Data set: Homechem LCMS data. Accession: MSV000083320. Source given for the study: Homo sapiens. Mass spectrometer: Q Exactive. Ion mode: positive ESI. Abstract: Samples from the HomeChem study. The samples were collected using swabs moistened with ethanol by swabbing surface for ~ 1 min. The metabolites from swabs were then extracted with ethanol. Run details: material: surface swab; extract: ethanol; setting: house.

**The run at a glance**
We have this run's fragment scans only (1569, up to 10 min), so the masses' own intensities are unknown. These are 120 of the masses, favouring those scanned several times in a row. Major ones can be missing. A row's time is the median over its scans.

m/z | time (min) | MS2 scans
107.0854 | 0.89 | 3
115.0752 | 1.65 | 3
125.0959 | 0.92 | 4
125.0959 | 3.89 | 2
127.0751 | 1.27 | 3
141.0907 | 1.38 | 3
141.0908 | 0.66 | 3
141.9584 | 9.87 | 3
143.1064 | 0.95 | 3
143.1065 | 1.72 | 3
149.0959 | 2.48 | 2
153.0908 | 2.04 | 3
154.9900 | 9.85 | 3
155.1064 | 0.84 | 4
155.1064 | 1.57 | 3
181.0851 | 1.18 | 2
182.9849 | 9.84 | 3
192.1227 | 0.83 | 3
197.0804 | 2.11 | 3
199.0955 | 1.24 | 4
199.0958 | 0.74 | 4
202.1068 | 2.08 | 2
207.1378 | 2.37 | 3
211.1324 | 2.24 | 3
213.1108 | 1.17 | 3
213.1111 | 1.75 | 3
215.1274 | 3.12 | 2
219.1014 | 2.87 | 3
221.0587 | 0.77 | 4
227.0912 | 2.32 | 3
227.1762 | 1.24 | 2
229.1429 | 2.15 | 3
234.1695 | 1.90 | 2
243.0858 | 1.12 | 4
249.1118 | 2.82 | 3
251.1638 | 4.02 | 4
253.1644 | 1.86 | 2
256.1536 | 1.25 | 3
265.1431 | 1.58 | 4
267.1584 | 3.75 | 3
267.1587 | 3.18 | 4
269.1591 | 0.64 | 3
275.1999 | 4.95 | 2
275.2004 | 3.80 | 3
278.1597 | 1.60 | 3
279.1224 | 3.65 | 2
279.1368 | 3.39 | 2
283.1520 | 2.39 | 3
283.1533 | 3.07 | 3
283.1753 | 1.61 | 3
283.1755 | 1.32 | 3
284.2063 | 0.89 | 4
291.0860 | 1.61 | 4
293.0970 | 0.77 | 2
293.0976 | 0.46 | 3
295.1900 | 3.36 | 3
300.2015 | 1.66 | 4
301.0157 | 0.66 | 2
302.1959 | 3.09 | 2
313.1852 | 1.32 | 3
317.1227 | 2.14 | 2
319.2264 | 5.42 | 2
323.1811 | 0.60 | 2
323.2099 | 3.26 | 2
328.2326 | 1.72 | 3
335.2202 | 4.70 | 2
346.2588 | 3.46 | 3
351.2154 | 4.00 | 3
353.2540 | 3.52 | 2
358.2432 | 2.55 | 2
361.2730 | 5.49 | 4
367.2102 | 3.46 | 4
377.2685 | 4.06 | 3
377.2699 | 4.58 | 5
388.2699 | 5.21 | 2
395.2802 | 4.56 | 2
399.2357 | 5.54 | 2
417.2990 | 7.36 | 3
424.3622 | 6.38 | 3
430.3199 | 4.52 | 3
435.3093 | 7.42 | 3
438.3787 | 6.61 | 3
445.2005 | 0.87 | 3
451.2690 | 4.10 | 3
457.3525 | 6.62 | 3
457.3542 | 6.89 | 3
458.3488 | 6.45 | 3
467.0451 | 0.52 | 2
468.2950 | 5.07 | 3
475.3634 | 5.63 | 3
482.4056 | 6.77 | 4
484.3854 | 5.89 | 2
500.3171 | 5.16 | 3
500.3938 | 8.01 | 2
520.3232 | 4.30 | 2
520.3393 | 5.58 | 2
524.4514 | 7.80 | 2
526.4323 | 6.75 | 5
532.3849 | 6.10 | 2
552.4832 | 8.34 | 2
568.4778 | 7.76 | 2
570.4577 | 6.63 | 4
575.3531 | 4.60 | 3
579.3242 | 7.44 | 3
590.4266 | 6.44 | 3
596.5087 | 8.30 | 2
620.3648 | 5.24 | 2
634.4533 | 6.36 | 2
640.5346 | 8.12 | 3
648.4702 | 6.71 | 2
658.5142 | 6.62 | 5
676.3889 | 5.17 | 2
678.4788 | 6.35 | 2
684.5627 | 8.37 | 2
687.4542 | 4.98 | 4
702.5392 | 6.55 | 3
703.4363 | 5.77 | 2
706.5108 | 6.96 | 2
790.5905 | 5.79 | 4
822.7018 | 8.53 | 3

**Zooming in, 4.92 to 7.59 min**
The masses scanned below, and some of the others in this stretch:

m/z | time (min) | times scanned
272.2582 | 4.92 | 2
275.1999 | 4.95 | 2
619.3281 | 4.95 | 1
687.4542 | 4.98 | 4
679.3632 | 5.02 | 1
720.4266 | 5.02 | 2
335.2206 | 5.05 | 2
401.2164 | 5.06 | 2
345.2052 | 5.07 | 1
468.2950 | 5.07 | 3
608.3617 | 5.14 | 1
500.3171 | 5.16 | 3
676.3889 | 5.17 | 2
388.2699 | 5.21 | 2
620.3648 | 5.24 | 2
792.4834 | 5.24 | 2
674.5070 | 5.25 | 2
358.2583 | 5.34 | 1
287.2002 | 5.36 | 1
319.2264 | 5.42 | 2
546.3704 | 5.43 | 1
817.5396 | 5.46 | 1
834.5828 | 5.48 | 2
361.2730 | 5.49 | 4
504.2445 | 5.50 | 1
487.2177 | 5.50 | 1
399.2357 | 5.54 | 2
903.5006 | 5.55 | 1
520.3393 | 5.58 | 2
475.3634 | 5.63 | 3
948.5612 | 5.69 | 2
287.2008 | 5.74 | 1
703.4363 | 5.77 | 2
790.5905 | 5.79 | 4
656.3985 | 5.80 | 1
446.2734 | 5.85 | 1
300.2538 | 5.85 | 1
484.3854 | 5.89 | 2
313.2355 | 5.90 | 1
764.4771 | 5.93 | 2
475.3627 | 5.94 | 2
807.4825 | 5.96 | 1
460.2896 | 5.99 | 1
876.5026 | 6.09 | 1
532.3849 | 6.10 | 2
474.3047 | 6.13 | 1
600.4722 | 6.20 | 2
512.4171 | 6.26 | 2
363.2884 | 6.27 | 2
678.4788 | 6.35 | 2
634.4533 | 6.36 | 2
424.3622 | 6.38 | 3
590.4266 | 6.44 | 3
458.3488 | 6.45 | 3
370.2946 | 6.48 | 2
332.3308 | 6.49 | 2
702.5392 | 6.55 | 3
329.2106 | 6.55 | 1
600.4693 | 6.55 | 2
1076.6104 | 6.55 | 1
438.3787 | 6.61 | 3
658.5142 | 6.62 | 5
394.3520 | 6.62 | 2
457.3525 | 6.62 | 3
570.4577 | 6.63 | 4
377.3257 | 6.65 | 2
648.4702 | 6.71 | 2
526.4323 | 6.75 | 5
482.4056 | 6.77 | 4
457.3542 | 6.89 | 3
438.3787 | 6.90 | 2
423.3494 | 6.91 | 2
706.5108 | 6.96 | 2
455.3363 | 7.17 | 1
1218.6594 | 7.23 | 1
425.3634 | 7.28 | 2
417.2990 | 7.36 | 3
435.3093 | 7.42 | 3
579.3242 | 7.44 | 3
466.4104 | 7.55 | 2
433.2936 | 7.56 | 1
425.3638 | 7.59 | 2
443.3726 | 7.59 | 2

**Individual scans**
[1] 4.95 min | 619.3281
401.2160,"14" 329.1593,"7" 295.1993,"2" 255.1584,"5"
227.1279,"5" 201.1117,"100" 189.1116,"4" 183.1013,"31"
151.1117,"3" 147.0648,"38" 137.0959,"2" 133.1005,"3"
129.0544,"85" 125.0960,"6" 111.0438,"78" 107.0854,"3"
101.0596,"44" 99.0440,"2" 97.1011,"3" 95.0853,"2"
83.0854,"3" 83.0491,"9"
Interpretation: Ranked ion formulas (unconfirmed): C34H51O8S+ 0.54. The first would be C34H50O8S as [M+H]+. If C34H51O8S+: fragment formulas: 401.2160 C20H33O8+, 329.1593 C16H25O7+, 255.1584 C14H23O4+, 227.1279 C12H19O4+, 201.1117 C10H17O4+, 183.1013 C10H15O3+, 147.0648 C6H11O4+, 129.0544 C6H9O3+, 125.0960 C8H13O+, 111.0438 C6H7O2+, 101.0596 C5H9O2+, 83.0491 C5H7O+. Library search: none.

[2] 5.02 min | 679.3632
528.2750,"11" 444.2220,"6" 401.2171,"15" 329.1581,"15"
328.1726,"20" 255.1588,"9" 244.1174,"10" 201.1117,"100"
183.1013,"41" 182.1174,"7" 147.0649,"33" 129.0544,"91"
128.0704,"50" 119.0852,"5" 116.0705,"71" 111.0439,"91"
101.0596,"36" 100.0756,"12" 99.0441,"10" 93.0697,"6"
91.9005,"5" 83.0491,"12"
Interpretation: Fragments with one fitting formula: 147.0649 C6H11O4+, 129.0544 C6H9O3+, 128.0704 C6H10NO2+, 119.0852 C9H11+, 116.0705 C5H10NO2+, 111.0439 C6H7O2+, 101.0596 C5H9O2+, 100.0756 C5H10NO+, 99.0441 C5H7O2+, 93.0697 C7H9+, 83.0491 C5H7O+. Ranked ion formulas (unconfirmed): C31H55N2O14+ 0.45. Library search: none.

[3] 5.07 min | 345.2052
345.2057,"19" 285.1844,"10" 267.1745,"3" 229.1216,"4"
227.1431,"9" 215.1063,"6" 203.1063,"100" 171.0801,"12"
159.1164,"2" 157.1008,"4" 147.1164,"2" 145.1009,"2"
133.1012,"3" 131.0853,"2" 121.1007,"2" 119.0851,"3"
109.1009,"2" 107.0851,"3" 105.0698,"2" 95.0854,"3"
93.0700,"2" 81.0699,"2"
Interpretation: Ion formula C21H29O4+; adduct and structure open. Likely class: Prenol lipids.
Peak formulas, by exact mass: 345.2057 C21H29O4+ precursor; 285.1844 C19H25O2+ loss of C2H4O2; 227.1431 C16H19O+ loss of C5H10O3; 215.1063 C14H15O2+ loss of C7H14O2; 203.1063 C13H15O2+ loss of C8H14O2; 171.0801 C12H11O+ loss of C9H18O3

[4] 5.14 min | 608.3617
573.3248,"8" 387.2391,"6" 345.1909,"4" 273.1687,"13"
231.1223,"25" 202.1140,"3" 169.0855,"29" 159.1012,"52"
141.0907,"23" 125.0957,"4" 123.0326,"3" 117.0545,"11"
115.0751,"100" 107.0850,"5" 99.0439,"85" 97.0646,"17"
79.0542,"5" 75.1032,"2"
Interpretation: C29H54NO12+; most likely C29H50O12 as [M+NH4]+. No structure assigned.
Peak formulas, by exact mass: 573.3248 C29H49O11+ loss of H2O + NH3; 345.1909 C17H29O7+; 273.1687 C14H25O5+; 231.1223 C11H19O5+; 169.0855 C9H13O3+; 159.1012 C8H15O3+; 141.0907 C8H13O2+; 117.0545 C5H9O3+; 115.0751 C6H11O2+; 107.0850 C8H11+; 99.0439 C5H7O2+; 97.0646 C6H9O+; 79.0542 C6H7+

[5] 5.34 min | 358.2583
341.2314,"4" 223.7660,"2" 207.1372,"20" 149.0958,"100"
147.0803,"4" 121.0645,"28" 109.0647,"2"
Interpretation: Best ion formula, uncertain: C19H36NO5+. Another ion of the same compound would help confirm this.
Peak formulas, by exact mass: 149.0958 C10H13O+; 147.0803 C10H11O+; 121.0645 C8H9O+

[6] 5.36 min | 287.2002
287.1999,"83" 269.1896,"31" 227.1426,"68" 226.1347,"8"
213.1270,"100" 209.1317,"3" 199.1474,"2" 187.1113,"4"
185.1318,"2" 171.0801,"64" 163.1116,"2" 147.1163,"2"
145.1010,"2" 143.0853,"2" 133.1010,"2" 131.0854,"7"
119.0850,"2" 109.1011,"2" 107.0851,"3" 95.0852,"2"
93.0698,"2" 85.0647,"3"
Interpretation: Ion formula C19H27O2+; adduct and structure open. Likely class: Prenol lipids.
Peak formulas, by exact mass: 287.1999 C19H27O2+ precursor; 269.1896 C19H25O+ loss of H2O; 227.1426 C16H19O+ loss of C3H8O; 213.1270 C15H17O+ loss of C4H10O; 171.0801 C12H11O+ loss of C7H16O; 131.0854 C10H11+ loss of C9H16O2

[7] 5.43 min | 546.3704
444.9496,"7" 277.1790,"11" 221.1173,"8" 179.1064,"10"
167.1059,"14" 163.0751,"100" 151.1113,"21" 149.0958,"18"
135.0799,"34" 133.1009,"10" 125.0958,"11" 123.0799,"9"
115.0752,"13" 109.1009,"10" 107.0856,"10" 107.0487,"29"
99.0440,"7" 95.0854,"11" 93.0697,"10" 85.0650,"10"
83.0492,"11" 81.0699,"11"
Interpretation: Fragments with one fitting formula: 151.1113 C10H15O+, 149.0958 C10H13O+, 135.0799 C9H11O+, 133.1009 C10H13+, 125.0958 C8H13O+, 123.0799 C8H11O+, 115.0752 C6H11O2+, 109.1009 C8H13+, 107.0856 C8H11+, 107.0487 C7H7O+, 99.0440 C5H7O2+, 95.0854 C7H11+, 93.0697 C7H9+, 85.0650 C5H9O+, 83.0492 C5H7O+, 81.0699 C6H9+. Ranked ion formulas (unconfirmed): C32H53NO4P+ 0.16. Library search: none.

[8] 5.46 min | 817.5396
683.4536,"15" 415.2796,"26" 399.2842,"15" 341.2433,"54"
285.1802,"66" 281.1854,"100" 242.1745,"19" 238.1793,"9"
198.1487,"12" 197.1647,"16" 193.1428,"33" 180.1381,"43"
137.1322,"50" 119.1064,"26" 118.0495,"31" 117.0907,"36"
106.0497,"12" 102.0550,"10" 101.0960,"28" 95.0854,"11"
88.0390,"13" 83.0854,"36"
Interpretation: Fragments with one fitting formula: 137.1322 C10H17+, 119.1064 C6H15O2+, 118.0495 C4H8NO3+, 117.0907 C6H13O2+, 106.0497 C3H8NO3+, 102.0550 C4H8NO2+, 101.0960 C6H13O+, 95.0854 C7H11+, 88.0390 C3H6NO2+, 83.0854 C6H11+. Formula: undetermined. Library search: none.

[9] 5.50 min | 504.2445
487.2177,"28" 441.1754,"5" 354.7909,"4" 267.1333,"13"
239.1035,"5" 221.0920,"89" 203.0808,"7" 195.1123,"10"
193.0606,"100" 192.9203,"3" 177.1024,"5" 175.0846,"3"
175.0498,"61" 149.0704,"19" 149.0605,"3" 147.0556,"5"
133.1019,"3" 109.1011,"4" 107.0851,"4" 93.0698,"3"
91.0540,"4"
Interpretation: Best ion formula, uncertain: C24H34N5O7+.
Peak formulas, by exact mass: 487.2177 C24H31N4O7+ loss of NH3; 441.1754 C22H25N4O6+; 267.1333 C13H19N2O4+; 221.0920 C11H13N2O3+; 203.0808 C11H11N2O2+; 195.1123 C10H15N2O2+; 193.0606 C9H9N2O3+; 177.1024 C10H13N2O+; 175.0498 C9H7N2O2+; 149.0704 C8H9N2O+; 147.0556 C8H7N2O+; 91.0540 C7H7+

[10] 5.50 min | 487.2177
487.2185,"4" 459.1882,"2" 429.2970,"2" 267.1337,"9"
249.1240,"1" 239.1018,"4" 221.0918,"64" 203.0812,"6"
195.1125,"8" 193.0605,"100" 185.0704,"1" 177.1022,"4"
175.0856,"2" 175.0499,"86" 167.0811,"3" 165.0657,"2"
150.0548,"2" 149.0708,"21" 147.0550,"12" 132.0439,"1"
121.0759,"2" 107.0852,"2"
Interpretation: Ranked ion formulas (unconfirmed): C24H31N4O7+ 0.21. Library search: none.

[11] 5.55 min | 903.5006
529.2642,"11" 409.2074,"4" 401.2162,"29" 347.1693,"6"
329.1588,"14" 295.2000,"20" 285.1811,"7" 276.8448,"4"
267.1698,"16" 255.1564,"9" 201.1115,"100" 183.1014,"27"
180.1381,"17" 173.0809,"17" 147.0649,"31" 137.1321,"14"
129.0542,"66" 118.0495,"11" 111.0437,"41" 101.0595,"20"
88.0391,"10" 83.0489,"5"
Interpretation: Fragments with one fitting formula: 147.0649 C6H11O4+, 137.1321 C10H17+, 129.0542 C6H9O3+, 118.0495 C4H8NO3+, 111.0437 C6H7O2+, 101.0595 C5H9O2+, 88.0391 C3H6NO2+, 83.0489 C5H7O+. Formula: undetermined. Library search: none.

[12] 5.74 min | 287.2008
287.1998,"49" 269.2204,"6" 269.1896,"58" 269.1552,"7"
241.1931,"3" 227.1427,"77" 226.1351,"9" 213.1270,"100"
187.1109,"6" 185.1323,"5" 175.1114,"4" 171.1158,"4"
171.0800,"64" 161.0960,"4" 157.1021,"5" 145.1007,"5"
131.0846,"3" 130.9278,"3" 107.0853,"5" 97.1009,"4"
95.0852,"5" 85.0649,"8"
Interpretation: Ion formula C19H27O2+; adduct and structure open. Likely class: Prenol lipids.
Peak formulas, by exact mass: 287.1998 C19H27O2+ precursor; 269.1896 C19H25O+ loss of H2O; 227.1427 C16H19O+ loss of C3H8O; 213.1270 C15H17O+ loss of C4H10O; 187.1109 C13H15O+ loss of C6H12O; 185.1323 C14H17+ loss of C5H10O2; 171.0800 C12H11O+ loss of C7H16O; 145.1007 C11H13+ loss of C8H14O2; 107.0853 C8H11+ loss of C11H16O2; 95.0852 C7H11+ loss of C12H16O2; 85.0649 C5H9O+

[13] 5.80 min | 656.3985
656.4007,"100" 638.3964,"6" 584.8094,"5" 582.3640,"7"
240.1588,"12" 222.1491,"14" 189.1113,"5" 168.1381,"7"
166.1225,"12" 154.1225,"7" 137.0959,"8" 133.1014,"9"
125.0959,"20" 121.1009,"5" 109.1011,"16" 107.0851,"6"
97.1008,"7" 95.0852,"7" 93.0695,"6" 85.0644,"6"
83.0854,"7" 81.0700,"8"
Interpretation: Ranked ion formulas (unconfirmed): C34H58NO11+ 0.60. If C34H58NO11+: peaks explained: 582.3640 C31H52NO9+, 240.1588 C13H22NO3+, 222.1491 C13H20NO2+, 189.1113 C9H17O4+, 168.1381 C10H18NO+, 166.1225 C10H16NO+, 154.1225 C9H16NO+, 137.0959 C9H13O+, 133.1014 C10H13+, 125.0959 C8H13O+, 121.1009 C9H13+, 109.1011 C8H13+, 107.0851 C8H11+, 97.1008 C7H13+, 95.0852 C7H11+, 93.0695 C7H9+, 85.0644 C5H9O+, 83.0854 C6H11+, 81.0700 C6H9+. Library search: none.

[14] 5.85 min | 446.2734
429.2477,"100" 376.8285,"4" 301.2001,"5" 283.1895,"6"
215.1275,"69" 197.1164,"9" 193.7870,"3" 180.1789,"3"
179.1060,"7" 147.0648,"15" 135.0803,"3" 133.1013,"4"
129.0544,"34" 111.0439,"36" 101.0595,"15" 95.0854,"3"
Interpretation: Ion formula C22H40NO8+; adduct and structure open.
Peak formulas, by exact mass: 429.2477 C22H37O8+ loss of NH3; 301.2001 C16H29O5+ loss of C6H11NO3; 283.1895 C16H27O4+ loss of C6H13NO4; 215.1275 C11H19O4+; 197.1164 C11H17O3+; 179.1060 C11H15O2+; 147.0648 C6H11O4+; 129.0544 C6H9O3+; 111.0439 C6H7O2+; 101.0595 C5H9O2+

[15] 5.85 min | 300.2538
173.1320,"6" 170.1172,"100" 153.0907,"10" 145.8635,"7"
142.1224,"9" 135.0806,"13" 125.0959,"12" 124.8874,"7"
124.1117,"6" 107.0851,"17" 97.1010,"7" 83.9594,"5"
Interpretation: C17H34NO3+; most likely C17H33NO3 as [M+H]+. No structure assigned. Likely class: Fatty Acyls.
Possible structures for C17H33NO3 [M+H]+ (probability): CCCCCCCCOC(=O)CCCCCCCC(N)=O (in silico), p=0.11; 9-(octylamino)-9-oxononanoic acid, CCCCCCCCNC(=O)CCCCCCCC(=O)O, p=0.05; other, p=0.84
Peak formulas, by exact mass: 170.1172 C9H16NO2+ loss of C8H18O; 153.0907 C9H13O2+; 142.1224 C8H16NO+ loss of C9H18O2; 135.0806 C9H11O+; 125.0959 C8H13O+ loss of C9H21NO2; 124.1117 C8H14N+ loss of C9H20O3; 107.0851 C8H11+; 97.1010 C7H13+

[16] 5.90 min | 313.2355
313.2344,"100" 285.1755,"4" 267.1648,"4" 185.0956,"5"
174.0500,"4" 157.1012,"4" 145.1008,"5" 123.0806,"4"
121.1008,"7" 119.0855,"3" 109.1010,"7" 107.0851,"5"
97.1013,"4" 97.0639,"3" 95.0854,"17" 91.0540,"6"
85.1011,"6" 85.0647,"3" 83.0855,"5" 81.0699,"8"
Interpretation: Fragments with one fitting formula: 123.0806 C8H11O+, 121.1008 C9H13+, 109.1010 C8H13+, 107.0851 C8H11+, 97.1013 C7H13+, 95.0854 C7H11+, 91.0540 C7H7+, 85.1011 C6H13+, 85.0647 C5H9O+, 83.0855 C6H11+, 81.0699 C6H9+. Often a marker: 91.0540 (benzyl or tropylium); isomers are possible. Ranked ion formulas (unconfirmed): C18H33O4+ 0.32. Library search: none.

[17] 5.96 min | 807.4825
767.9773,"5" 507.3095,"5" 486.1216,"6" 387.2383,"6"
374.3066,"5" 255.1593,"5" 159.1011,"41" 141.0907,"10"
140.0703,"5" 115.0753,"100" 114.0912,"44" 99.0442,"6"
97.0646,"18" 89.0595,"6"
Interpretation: Fragments with one fitting formula: 159.1011 C8H15O3+, 141.0907 C8H13O2+, 115.0753 C6H11O2+, 114.0912 C6H12NO+, 99.0442 C5H7O2+, 97.0646 C6H9O+, 89.0595 C4H9O2+. Formula: undetermined. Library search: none.

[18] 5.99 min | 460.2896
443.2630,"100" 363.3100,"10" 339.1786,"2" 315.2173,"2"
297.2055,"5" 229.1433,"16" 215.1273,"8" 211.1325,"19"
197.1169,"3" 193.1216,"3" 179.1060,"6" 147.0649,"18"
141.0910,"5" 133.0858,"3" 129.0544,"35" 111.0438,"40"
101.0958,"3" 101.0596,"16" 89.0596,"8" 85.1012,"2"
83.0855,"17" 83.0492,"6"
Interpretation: C23H42NO8+; most likely C23H38O8 as [M+NH4]+. No structure assigned.
Possible structures for C23H38O8 [M+NH4]+ (probability): CC1(C)COC(=O)CCCCC(=O)OCCCCCCOC(=O)CCCCC(=O)OC1, p=0.10; other, p=0.90
Peak formulas, by exact mass: 443.2630 C23H39O8+ loss of NH3; 297.2055 C17H29O4+ loss of C6H13NO4; 229.1433 C12H21O4+; 215.1273 C11H19O4+; 211.1325 C12H19O3+; 179.1060 C11H15O2+; 147.0649 C6H11O4+; 141.0910 C8H13O2+; 129.0544 C6H9O3+; 111.0438 C6H7O2+; 101.0596 C5H9O2+; 89.0596 C4H9O2+; 83.0855 C6H11+; 83.0492 C5H7O+

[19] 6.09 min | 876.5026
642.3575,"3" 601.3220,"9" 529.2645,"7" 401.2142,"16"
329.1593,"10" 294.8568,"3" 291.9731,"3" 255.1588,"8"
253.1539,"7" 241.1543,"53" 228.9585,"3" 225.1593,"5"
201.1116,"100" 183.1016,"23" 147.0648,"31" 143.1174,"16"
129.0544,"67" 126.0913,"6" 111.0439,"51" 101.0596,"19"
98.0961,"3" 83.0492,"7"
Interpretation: Fragments with one fitting formula: 143.1174 C7H15N2O+, 129.0544 C6H9O3+, 126.0913 C7H12NO+, 111.0439 C6H7O2+, 101.0596 C5H9O2+, 83.0492 C5H7O+. Formula: undetermined. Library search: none.

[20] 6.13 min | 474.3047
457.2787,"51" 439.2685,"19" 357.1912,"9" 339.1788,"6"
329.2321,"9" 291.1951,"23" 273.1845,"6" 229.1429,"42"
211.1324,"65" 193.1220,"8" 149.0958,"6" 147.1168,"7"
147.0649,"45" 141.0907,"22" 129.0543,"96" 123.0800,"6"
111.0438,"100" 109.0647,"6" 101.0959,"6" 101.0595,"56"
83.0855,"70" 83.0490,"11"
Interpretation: C24H44NO8+; most likely C24H40O8 as [M+NH4]+. No structure assigned.
Possible structures for C24H40O8 [M+NH4]+ (probability): O=C1CCCCC(=O)OCCCCCCOC(=O)CCCCC(=O)OCCCCCCO1 (in silico), p=0.13; other, p=0.87
Peak formulas, by exact mass: 457.2787 C24H41O8+ loss of NH3; 439.2685 C24H39O7+ loss of H2O + NH3; 357.1912 C18H29O7+ loss of C6H15NO; 329.2321 C18H33O5+ loss of C6H11NO3; 229.1429 C12H21O4+; 211.1324 C12H19O3+; 193.1220 C12H17O2+; 149.0958 C10H13O+; 147.1168 C11H15+; 147.0649 C6H11O4+; 141.0907 C8H13O2+; 129.0543 C6H9O3+; 123.0800 C8H11O+; 111.0438 C6H7O2+; 109.0647 C7H9O+; 101.0959 C6H13O+; 101.0595 C5H9O2+; 83.0855 C6H11+; 83.0490 C5H7O+

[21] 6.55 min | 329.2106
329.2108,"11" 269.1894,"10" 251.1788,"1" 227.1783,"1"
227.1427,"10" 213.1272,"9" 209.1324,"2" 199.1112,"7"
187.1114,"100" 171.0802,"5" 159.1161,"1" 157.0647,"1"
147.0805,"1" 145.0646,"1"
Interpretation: Ion formula C21H29O3+; adduct and structure open. Likely class: Prenol lipids.
Peak formulas, by exact mass: 329.2108 C21H29O3+ precursor; 269.1894 C19H25O+ loss of C2H4O2; 227.1427 C16H19O+ loss of C5H10O2; 213.1272 C15H17O+ loss of C6H12O2; 199.1112 C14H15O+ loss of C7H14O2; 187.1114 C13H15O+ loss of C8H14O2; 171.0802 C12H11O+ loss of C9H18O2

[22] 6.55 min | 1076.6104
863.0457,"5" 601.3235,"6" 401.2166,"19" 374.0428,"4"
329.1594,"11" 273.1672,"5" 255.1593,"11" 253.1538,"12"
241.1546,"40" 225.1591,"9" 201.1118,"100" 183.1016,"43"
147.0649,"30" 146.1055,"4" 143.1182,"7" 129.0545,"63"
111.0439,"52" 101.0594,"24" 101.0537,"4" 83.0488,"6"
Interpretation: Fragments with one fitting formula: 147.0649 C6H11O4+, 143.1182 C7H15N2O+, 129.0545 C6H9O3+, 111.0439 C6H7O2+, 101.0594 C5H9O2+, 83.0488 C5H7O+. Formula: undetermined. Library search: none.

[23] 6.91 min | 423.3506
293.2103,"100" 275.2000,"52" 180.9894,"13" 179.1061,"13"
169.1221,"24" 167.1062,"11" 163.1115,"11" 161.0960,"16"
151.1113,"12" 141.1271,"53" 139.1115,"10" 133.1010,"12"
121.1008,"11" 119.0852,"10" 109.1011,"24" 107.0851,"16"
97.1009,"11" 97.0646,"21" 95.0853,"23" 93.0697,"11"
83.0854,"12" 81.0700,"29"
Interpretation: Fragments with one fitting formula: 169.1221 C10H17O2+, 163.1115 C11H15O+, 151.1113 C10H15O+, 141.1271 C9H17O+, 139.1115 C9H15O+, 133.1010 C10H13+, 121.1008 C9H13+, 119.0852 C9H11+, 109.1011 C8H13+, 107.0851 C8H11+, 97.1009 C7H13+, 97.0646 C6H9O+, 95.0853 C7H11+, 93.0697 C7H9+, 83.0854 C6H11+, 81.0700 C6H9+. Formula: undetermined. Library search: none.

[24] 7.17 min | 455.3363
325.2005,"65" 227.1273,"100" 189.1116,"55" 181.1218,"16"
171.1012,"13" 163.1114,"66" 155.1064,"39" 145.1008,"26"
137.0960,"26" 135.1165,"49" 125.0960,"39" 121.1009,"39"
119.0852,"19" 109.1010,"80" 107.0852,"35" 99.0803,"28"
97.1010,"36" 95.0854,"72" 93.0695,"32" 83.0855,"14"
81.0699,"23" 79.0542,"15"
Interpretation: Best ion formula, uncertain: C26H47O6+.
Peak formulas, by exact mass: 325.2005 C18H29O5+ loss of C8H18O; 227.1273 C12H19O4+; 189.1116 C9H17O4+; 181.1218 C11H17O2+; 171.1012 C9H15O3+; 163.1114 C11H15O+; 155.1064 C9H15O2+; 145.1008 C11H13+; 137.0960 C9H13O+; 135.1165 C10H15+; 125.0960 C8H13O+; 121.1009 C9H13+; 119.0852 C9H11+; 109.1010 C8H13+; 107.0852 C8H11+; 99.0803 C6H11O+; 97.1010 C7H13+; 95.0854 C7H11+; 93.0695 C7H9+; 83.0855 C6H11+; 81.0699 C6H9+; 79.0542 C6H7+

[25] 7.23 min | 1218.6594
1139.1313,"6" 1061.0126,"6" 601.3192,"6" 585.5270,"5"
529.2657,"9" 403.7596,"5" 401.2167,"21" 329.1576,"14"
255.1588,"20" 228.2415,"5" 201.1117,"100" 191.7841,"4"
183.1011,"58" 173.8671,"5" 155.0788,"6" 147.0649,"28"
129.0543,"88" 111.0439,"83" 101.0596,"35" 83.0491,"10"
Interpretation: Fragments with one fitting formula: 147.0649 C6H11O4+, 129.0543 C6H9O3+, 111.0439 C6H7O2+, 101.0596 C5H9O2+, 83.0491 C5H7O+. Formula: undetermined. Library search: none.

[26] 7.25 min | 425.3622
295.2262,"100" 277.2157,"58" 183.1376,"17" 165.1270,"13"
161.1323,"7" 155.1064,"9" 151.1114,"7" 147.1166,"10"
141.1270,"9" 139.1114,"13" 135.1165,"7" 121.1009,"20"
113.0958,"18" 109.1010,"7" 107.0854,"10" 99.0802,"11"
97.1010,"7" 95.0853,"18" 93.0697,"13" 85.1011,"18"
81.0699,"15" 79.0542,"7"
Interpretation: Ion C26H49O4+; neutral C26H48O4, RDBE 3; structure open.
Peak formulas, by exact mass: 295.2262 C18H31O3+ loss of C8H18O; 183.1376 C11H19O2+; 165.1270 C11H17O+; 161.1323 C12H17+; 155.1064 C9H15O2+; 151.1114 C10H15O+; 147.1166 C11H15+; 141.1270 C9H17O+; 139.1114 C9H15O+; 135.1165 C10H15+; 121.1009 C9H13+; 113.0958 C7H13O+; 109.1010 C8H13+; 107.0854 C8H11+; 99.0802 C6H11O+; 97.1010 C7H13+; 95.0853 C7H11+; 93.0697 C7H9+; 85.1011 C6H13+; 81.0699 C6H9+; 79.0542 C6H7+

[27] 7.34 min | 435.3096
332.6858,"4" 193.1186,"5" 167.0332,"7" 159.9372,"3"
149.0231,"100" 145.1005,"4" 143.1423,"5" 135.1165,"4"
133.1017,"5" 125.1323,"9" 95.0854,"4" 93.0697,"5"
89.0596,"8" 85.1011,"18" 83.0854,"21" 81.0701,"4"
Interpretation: Best ion formula, uncertain: C26H43O5+. Another ion of the same compound would help confirm this.
Peak formulas, by exact mass: 167.0332 C8H7O4+; 149.0231 C8H5O3+; 143.1423 C9H19O+; 135.1165 C10H15+; 133.1017 C10H13+; 125.1323 C9H17+; 95.0854 C7H11+; 93.0697 C7H9+; 85.1011 C6H13+; 83.0854 C6H11+; 81.0701 C6H9+

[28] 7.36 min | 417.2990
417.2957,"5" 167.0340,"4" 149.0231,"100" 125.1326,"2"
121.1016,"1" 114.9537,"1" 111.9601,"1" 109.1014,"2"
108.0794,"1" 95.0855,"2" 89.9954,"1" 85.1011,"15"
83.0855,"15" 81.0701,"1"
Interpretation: Best ion formula, uncertain: C26H41O4+.
Peak formulas, by exact mass: 417.2957 C26H41O4+ precursor; 167.0340 C8H7O4+; 149.0231 C8H5O3+; 85.1011 C6H13+; 83.0855 C6H11+

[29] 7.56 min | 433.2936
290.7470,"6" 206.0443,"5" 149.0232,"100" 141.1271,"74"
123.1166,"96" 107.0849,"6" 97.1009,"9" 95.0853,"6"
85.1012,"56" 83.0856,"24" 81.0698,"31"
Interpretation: C26H41O5+; most likely C26H40O5 as [M+H]+. No structure assigned. Likely class: Benzene and substituted derivatives.
Peak formulas, by exact mass: 149.0232 C8H5O3+; 141.1271 C9H17O+; 123.1166 C9H15+; 107.0849 C8H11+; 97.1009 C7H13+; 95.0853 C7H11+; 85.1012 C6H13+; 83.0856 C6H11+; 81.0698 C6H9+

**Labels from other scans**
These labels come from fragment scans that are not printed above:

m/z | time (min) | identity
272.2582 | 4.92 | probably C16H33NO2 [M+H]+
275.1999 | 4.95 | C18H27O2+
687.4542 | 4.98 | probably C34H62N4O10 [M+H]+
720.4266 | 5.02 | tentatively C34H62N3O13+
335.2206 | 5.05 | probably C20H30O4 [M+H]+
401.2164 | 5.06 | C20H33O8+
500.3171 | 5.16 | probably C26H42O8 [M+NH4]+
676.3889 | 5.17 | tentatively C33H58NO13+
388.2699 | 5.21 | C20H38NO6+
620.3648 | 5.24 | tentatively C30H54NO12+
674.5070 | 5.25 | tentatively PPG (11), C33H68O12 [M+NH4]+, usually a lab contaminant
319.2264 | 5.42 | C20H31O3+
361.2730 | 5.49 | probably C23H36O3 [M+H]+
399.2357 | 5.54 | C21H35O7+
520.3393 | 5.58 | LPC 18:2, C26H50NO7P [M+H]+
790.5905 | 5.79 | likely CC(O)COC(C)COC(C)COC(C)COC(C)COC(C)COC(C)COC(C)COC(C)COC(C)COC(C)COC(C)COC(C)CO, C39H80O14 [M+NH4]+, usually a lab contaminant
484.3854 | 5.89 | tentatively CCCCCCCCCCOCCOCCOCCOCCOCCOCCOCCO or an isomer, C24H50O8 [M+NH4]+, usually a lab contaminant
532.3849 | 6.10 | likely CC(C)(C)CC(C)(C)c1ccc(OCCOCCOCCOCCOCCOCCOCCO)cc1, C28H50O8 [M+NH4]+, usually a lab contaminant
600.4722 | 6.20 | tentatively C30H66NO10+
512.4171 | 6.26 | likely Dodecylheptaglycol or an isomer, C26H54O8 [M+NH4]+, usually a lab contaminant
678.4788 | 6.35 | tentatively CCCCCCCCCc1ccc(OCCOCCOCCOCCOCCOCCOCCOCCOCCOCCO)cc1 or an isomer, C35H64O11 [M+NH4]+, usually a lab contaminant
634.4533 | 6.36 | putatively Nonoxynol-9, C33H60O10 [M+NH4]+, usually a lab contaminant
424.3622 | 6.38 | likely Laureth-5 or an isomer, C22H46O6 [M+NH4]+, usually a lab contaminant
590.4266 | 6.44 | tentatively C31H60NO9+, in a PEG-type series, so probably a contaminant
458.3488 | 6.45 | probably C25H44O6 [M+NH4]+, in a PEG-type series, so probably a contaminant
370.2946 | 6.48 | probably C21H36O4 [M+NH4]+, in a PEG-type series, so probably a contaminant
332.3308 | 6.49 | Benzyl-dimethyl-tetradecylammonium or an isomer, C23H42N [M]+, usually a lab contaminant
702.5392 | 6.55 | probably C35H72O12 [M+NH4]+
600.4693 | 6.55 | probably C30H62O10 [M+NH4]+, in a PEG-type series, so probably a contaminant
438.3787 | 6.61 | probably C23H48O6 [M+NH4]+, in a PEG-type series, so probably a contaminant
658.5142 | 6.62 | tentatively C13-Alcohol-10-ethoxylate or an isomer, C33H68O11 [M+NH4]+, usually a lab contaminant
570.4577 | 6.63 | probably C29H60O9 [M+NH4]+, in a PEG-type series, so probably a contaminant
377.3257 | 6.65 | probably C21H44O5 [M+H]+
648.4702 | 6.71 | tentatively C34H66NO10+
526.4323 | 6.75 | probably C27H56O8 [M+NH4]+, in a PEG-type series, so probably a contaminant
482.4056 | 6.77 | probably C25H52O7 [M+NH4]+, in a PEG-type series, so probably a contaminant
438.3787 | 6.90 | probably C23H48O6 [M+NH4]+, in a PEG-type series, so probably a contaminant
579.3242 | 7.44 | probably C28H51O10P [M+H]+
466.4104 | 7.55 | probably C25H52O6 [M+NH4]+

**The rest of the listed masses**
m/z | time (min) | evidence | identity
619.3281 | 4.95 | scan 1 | no label
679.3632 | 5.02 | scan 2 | no label
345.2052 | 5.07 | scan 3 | C21H29O4+
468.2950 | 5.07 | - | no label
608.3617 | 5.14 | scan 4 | probably C29H50O12 [M+NH4]+
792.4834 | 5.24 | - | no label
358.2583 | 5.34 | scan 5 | tentatively C19H36NO5+
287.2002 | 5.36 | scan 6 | C19H27O2+
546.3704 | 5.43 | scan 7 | no label
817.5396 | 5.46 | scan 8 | no label
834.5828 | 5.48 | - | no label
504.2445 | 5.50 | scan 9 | tentatively C24H34N5O7+
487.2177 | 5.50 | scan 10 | no label
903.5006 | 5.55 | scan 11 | no label
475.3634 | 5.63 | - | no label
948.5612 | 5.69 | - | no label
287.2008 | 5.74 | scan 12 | C19H27O2+
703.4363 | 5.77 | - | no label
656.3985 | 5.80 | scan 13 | no label
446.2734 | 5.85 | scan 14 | C22H40NO8+
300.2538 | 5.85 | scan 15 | probably C17H33NO3 [M+H]+
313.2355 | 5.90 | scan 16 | no label
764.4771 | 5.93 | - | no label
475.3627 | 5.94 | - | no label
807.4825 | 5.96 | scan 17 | no label
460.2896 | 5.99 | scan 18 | probably C23H38O8 [M+NH4]+
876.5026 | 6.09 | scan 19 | no label
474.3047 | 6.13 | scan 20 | probably C24H40O8 [M+NH4]+
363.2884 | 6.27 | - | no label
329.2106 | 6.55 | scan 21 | C21H29O3+
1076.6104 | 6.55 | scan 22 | no label
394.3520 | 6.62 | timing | probably [M+NH4]+ of the molecule that gives 377.3257 (C21H44O5)
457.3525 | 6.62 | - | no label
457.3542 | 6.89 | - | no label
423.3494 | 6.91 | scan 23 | no label
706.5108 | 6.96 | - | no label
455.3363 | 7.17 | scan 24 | tentatively C26H47O6+
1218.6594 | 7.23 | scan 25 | no label
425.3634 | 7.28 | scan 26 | C26H49O4+
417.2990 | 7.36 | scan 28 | tentatively C26H41O4+
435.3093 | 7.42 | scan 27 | tentatively C26H43O5+
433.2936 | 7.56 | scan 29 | probably C26H40O5 [M+H]+
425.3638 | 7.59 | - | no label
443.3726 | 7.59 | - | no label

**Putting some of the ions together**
- At 6.65 min, 2 masses probably come from one molecule, C21H44O5: 377.3257 [M+H]+ and 394.3520 [M+NH4]+.